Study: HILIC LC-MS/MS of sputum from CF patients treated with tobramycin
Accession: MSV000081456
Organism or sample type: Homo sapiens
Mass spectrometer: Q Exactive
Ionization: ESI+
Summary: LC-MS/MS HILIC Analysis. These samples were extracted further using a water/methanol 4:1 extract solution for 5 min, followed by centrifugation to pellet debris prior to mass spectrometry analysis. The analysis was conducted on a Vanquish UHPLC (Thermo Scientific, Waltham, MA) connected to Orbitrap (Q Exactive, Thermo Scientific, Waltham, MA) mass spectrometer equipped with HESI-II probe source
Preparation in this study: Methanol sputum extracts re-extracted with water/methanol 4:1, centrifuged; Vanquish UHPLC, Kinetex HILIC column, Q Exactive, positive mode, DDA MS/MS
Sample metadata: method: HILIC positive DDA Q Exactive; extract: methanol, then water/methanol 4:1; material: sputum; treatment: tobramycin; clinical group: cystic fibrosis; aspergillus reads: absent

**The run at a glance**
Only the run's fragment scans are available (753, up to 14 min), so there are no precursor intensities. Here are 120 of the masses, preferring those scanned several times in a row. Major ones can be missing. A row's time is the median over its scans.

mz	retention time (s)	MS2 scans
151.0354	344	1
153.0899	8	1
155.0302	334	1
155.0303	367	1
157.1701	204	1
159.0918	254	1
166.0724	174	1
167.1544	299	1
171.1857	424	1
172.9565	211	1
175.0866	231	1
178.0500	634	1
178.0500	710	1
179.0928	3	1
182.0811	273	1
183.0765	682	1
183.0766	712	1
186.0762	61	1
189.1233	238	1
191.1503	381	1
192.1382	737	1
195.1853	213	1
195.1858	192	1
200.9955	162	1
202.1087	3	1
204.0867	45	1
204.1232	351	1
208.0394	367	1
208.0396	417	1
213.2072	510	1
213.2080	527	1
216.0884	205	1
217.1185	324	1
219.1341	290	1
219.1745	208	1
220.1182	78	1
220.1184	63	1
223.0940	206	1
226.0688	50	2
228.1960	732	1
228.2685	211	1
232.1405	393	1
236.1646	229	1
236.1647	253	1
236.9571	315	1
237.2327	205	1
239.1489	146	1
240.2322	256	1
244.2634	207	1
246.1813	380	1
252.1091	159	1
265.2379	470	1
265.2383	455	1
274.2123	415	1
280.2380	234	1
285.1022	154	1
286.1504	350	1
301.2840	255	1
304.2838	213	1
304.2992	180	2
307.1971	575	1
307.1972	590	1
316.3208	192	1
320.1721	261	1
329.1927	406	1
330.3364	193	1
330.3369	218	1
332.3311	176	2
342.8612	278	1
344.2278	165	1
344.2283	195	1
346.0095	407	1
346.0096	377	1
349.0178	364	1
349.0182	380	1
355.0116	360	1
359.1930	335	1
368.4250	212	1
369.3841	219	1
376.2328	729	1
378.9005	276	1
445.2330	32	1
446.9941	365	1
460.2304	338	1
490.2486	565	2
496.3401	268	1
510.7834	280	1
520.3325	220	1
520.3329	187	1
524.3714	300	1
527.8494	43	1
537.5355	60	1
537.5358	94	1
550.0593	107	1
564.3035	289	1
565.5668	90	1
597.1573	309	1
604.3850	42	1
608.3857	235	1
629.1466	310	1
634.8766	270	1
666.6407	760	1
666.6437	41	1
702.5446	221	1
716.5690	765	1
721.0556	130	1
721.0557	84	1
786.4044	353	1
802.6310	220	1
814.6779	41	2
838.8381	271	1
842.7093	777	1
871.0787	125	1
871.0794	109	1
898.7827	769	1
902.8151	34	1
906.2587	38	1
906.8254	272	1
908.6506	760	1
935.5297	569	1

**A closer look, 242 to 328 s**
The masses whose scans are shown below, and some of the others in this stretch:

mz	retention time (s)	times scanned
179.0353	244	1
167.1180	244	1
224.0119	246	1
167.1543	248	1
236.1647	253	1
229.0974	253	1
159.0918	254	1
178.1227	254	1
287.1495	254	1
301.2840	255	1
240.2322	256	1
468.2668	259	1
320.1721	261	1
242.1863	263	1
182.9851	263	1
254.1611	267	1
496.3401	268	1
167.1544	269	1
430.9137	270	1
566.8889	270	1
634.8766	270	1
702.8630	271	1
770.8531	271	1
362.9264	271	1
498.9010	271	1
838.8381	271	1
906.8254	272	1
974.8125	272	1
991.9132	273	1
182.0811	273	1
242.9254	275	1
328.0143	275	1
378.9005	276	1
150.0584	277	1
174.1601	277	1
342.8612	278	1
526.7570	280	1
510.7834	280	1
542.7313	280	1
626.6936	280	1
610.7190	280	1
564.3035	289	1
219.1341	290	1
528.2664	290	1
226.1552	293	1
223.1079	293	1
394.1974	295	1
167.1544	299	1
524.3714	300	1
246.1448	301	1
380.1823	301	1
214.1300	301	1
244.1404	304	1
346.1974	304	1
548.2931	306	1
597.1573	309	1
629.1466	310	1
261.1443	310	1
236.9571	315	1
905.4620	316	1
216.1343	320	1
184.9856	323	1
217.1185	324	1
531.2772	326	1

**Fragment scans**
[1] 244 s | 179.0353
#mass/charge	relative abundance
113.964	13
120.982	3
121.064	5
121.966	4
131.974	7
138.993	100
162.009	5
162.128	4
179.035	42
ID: Reads as iron adduct ion (FeC3H13N3O2+). Estimated probability 0.83.

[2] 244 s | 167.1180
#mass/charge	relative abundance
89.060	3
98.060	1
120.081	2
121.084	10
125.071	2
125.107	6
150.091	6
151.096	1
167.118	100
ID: The ion is C9H15N2O+. Estimated probability 0.96.
Peaks: 167.118 C9H15N2O+ precursor; 150.091 C9H12NO+ (NH3 lost); 125.107 C7H13N2+ (C2H2O lost); 125.071 C6H9N2O+ (C3H6 lost); 120.081 C8H10N+ (CH5NO lost); 98.060 C5H8NO+ (C4H7N lost)
Chance of each structure for C9H14N2O [M+H]+: 11% 4-(3-aminopropylamino)phenol, NCCCNc1ccc(O)cc1; 6% 3-Isobutyl-2-methoxypyrazine, COc1nccnc1CC(C)C; 83% something else

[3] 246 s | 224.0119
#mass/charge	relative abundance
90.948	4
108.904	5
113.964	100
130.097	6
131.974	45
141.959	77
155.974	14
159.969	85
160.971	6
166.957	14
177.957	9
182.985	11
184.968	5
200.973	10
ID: Reads as inorganic or metal-containing ion. Estimated probability 0.80.

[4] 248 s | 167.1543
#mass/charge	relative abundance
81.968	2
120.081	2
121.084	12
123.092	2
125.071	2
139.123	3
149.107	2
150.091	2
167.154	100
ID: Best ion formula, uncertain: C10H19N2+.

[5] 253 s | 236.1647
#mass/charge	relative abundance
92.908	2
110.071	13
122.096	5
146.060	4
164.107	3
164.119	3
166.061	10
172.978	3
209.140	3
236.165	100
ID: Best ion formula, uncertain: C14H22NO2+.

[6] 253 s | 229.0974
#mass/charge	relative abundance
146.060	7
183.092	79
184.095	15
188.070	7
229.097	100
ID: Best ion formula, uncertain: C13H13N2O2+. Estimated probability 0.76.
Peaks: 229.097 C13H13N2O2+ precursor; 188.070 C11H10NO2+ (C2H3N lost); 183.092 C12H11N2+ (CH2O2 lost); 146.060 C9H8NO+ (C4H5NO lost)
Chance of each structure for C13H12N2O2 [M+H]+: 32% CC1=NC(C(=O)O)Cc2c1[nH]c1ccccc21; 68% something else

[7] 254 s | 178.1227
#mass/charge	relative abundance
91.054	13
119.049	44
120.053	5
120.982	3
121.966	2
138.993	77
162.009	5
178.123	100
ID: The ion is C11H16NO+.

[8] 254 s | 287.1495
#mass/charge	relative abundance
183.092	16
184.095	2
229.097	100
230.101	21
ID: Ranked ion formulas (unconfirmed): C15H19N4O2+ 0.34.

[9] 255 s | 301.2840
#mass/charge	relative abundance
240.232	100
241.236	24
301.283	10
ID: Best ion formula, uncertain: C17H37N2O2+. This scan alone may not settle the call. Estimated probability 0.79.
Peaks: 301.283 C17H37N2O2+ precursor; 240.232 C15H30NO+ (C2H7NO lost)
Chance of each structure for C17H36N2O2 [M+H]+: 30% lauramidopropyl dimethylamine oxide, CCCCCCCCCCCC(=O)NCCC[N+](C)(C)[O-]; 6% N-[2-(2-hydroxyethylamino)ethyl]tridecanamide, CCCCCCCCCCCCC(=O)NCCNCCO; 4% N-[3-(2-hydroxyethylamino)propyl]dodecanamide, CCCCCCCCCCCC(=O)NCCCNCCO; 60% something else

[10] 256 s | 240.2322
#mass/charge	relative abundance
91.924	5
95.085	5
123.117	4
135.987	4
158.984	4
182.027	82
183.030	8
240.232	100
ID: The ion is C15H30NO+. This scan alone may not settle the call.

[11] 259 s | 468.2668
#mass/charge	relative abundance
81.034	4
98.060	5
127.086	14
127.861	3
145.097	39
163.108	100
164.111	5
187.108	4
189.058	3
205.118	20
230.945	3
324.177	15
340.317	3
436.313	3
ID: [M+H]+ of C18H37N5O9, probably Tobramycin, NCC1OC(OC2C(N)CC(N)C(OC3OC(CO)C(O)C(N)C3O)C2O)C(N)CC1O. Estimated probability 0.88. Class: Organooxygen compounds.
Peaks: 324.177 C12H26N3O7+; 205.118 C8H17N2O4+; 187.108 C8H15N2O3+; 163.108 C6H15N2O3+; 145.097 C6H13N2O2+; 127.086 C6H11N2O+; 98.060 C5H8NO+; 81.034 C5H5O+
Chance of each structure for C18H37N5O9 [M+H]+: 88% Tobramycin, NCC1OC(OC2C(N)CC(N)C(OC3OC(CO)C(O)C(N)C3O)C2O)C(N)CC1O; 12% something else

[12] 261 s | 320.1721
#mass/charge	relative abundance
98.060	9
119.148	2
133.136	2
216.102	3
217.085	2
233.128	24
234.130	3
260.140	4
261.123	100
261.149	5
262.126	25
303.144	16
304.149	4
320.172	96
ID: Tentatively N=C(N)NCCCC1NC(=O)C(Cc2ccc(O)cc2)NC1=O or a related isomer (C15H21N5O3, [M+H]+). Estimated probability 0.67.
Peaks: 320.172 C15H22N5O3+ precursor; 261.123 C14H17N2O3+ (CH5N3 lost); 260.140 C14H18N3O2+ (CH4N2O lost); 233.128 C13H17N2O2+ (C2H5N3O lost); 98.060 C5H8NO+

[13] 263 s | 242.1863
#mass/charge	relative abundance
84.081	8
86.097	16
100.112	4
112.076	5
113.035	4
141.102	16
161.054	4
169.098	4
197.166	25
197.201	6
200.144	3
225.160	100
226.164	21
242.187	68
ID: Likely formula C12H23N3O2 ([M+H]+, ion C12H24N3O2+). Estimated probability 0.73.
Peaks: 242.187 C12H24N3O2+ precursor; 225.160 C12H21N2O2+ (NH3 lost); 197.166 C11H21N2O+ (CH3NO lost); 169.098 C8H13N2O2+ (C4H11N lost); 141.102 C7H13N2O+; 112.076 C6H10NO+; 86.097 C5H12N+; 84.081 C5H10N+
Chance of each structure for C12H23N3O2 [M+H]+: 40% 3-(4-aminobutyl)-6-(2-methylpropyl)piperazine-2,5-dione, CC(C)CC1NC(=O)C(CCCCN)NC1=O; 10% 3-(4-aminobutyl)-6-[(2S)-butan-2-yl]piperazine-2,5-dione, CCC(C)C1NC(=O)C(CCCCN)NC1=O (in silico); 50% something else

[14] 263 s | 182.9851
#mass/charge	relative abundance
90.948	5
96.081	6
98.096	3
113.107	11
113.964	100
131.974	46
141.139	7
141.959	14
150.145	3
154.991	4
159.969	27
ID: Reads as inorganic or metal-containing ion. Estimated probability 0.80.

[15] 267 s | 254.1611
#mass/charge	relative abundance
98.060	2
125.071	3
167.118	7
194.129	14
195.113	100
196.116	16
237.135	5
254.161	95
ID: Tentatively Verpacamide A, NC(N)=NCCCC1NC(=O)C2CCCN2C1=O or a related isomer (C11H19N5O2, [M+H]+). Estimated probability 0.60.
Peaks: 254.161 C11H20N5O2+ precursor; 237.135 C11H17N4O2+ (NH3 lost); 195.113 C10H15N2O2+ (CH5N3 lost); 194.129 C10H16N3O+ (CH4N2O lost); 167.118 C9H15N2O+ (C2H5N3O lost)

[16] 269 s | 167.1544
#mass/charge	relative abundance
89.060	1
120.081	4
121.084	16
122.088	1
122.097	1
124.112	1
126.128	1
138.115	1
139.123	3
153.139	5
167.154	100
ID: Best ion formula, uncertain: C10H19N2+.

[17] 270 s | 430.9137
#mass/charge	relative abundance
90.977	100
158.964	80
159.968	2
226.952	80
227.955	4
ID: Reads as salt cluster ion. Estimated probability 0.84.

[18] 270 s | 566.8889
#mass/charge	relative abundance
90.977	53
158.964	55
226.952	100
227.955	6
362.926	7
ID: Reads as salt cluster ion. Estimated probability 0.80.

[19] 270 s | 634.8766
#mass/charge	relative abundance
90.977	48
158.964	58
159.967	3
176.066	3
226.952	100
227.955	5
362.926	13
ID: Reads as salt cluster ion. Estimated probability 0.80.

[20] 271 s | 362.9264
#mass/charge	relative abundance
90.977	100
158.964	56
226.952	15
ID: Reads as salt cluster ion. Estimated probability 0.94.

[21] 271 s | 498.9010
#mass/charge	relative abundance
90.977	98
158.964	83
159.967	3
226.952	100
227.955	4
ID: Reads as salt cluster ion. Estimated probability 0.96.

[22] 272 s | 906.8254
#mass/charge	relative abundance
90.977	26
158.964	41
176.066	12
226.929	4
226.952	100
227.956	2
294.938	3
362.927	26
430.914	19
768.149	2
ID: Reads as salt cluster ion. This scan alone may not settle the call. Estimated probability 0.88.

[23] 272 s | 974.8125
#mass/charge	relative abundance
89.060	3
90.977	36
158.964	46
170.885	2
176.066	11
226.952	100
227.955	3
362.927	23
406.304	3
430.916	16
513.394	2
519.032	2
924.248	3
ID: Reads as salt cluster ion. Estimated probability 0.88.

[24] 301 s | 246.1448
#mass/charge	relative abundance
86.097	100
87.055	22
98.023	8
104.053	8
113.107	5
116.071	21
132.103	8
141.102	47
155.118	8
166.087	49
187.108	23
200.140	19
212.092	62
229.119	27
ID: Likely formula C10H19N3O4 ([M+H]+, ion C10H20N3O4+). Estimated probability 0.95.
Peaks: 229.119 C10H17N2O4+ (NH3 lost); 200.140 C9H18N3O2+ (CH2O2 lost); 187.108 C8H15N2O3+ (C2H5NO lost); 166.087 C9H12NO2+; 155.118 C8H15N2O+ (C2H5NO3 lost); 141.102 C7H13N2O+; 132.103 C6H14NO2+; 116.071 C5H10NO2+; 113.107 C6H13N2+; 98.023 C4H4NO2+; 87.055 C3H7N2O+; 86.097 C5H12N+
Chance of each structure for C10H19N3O4 [M+H]+: 18% Asparaginyl-Isoleucine, CCC(C)C(NC(=O)C(N)CC(N)=O)C(=O)O; 4% Asn-Leu, CC(C)CC(NC(=O)C(N)CC(N)=O)C(=O)O; 78% something else

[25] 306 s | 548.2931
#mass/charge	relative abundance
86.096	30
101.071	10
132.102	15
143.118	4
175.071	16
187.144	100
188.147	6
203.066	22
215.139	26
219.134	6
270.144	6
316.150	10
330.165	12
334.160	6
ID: Likely formula C23H41N5O10 ([M+H]+, ion C23H42N5O10+). Estimated probability 1.00. Class: Carboxylic acids and derivatives.
Peaks: 334.160 C13H24N3O7+; 330.165 C14H24N3O6+; 316.150 C13H22N3O6+; 270.144 C12H20N3O4+; 219.134 C9H19N2O4+; 215.139 C10H19N2O3+; 203.066 C7H11N2O5+; 187.144 C9H19N2O2+; 175.071 C6H11N2O4+; 132.102 C6H14NO2+; 101.071 C4H9N2O+; 86.096 C5H12N+

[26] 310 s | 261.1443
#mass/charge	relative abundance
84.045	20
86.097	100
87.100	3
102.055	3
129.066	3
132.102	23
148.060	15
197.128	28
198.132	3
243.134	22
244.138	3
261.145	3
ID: Likely formula C11H20N2O5 ([M+H]+, ion C11H21N2O5+). Estimated probability 0.98. Class: Carboxylic acids and derivatives.
Peaks: 261.145 C11H21N2O5+ precursor; 243.134 C11H19N2O4+ (H2O lost); 197.128 C10H17N2O2+ (CH2O2 + H2O lost); 148.060 C5H10NO4+; 132.102 C6H14NO2+; 86.097 C5H12N+; 84.045 C4H6NO+
Chance of each structure for C11H20N2O5 [M+H]+: 19% Glu-Leu, CC(C)CC(NC(=O)C(N)CCC(=O)O)C(=O)O; 10% glutamylisoleucine, CCC(C)C(NC(=O)C(N)CCC(=O)O)C(=O)O; 71% something else

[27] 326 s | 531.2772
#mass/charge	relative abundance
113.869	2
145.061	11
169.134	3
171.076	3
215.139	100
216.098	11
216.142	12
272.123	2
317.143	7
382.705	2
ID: Likely formula C22H38N6O9 ([M+H]+, ion C22H39N6O9+). Estimated probability 0.95. Class: Carboxylic acids and derivatives.
Peaks: 216.098 C8H14N3O4+; 215.139 C10H19N2O3+; 145.061 C5H9N2O3+

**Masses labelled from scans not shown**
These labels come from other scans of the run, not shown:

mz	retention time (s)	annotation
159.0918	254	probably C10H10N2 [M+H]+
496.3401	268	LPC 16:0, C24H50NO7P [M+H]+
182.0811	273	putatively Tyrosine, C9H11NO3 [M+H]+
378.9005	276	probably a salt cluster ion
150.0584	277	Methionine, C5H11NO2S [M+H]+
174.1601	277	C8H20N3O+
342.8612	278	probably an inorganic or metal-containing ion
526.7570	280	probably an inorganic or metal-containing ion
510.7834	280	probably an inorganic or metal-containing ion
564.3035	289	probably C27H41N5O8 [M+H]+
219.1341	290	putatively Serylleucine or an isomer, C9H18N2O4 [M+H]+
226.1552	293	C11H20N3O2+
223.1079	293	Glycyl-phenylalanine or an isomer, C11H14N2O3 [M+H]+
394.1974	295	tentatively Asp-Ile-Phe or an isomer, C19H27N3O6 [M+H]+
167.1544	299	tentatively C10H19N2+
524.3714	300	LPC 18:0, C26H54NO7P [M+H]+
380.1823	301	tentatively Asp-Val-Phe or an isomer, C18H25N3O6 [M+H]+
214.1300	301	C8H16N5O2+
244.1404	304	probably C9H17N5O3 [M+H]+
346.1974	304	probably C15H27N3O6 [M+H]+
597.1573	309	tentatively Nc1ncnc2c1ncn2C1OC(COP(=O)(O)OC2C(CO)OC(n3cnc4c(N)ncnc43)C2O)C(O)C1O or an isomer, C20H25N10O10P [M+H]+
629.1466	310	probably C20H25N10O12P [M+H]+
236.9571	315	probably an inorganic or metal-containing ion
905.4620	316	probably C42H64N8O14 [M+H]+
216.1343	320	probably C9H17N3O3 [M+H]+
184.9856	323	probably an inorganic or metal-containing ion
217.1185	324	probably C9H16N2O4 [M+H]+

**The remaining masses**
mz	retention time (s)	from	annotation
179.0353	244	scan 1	probably an iron adduct ion
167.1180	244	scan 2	C9H15N2O+
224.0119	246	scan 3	probably an inorganic or metal-containing ion
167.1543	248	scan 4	tentatively C10H19N2+
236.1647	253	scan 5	tentatively C14H22NO2+
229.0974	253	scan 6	tentatively C13H13N2O2+
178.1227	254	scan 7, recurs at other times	probably C11H16NO+ (perhaps background, or a peak's tail)
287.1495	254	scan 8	unlabelled
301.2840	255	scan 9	tentatively C17H37N2O2+
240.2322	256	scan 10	probably C15H30NO+
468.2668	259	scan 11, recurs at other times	likely Tobramycin, C18H37N5O9 [M+H]+ (perhaps background, or a peak's tail)
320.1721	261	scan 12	tentatively N=C(N)NCCCC1NC(=O)C(Cc2ccc(O)cc2)NC1=O or an isomer, C15H21N5O3 [M+H]+
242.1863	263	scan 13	probably C12H23N3O2 [M+H]+
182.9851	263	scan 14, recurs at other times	probably an inorganic or metal-containing ion (perhaps background, or a peak's tail)
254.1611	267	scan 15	tentatively Verpacamide A or an isomer, C11H19N5O2 [M+H]+
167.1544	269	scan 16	tentatively C10H19N2+
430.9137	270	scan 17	probably a salt cluster ion
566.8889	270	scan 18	probably a salt cluster ion
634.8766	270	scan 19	probably a salt cluster ion
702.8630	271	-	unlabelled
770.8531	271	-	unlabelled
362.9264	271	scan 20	probably a salt cluster ion
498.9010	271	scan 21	probably a salt cluster ion
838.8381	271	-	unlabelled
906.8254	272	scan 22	probably a salt cluster ion
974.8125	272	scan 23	probably a salt cluster ion
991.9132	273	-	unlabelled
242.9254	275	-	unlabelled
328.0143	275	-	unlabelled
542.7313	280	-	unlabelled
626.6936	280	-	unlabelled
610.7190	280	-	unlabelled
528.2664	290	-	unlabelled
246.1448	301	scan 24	probably C10H19N3O4 [M+H]+
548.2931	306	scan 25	probably C23H41N5O10 [M+H]+
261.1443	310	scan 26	probably C11H20N2O5 [M+H]+
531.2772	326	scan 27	probably C22H38N6O9 [M+H]+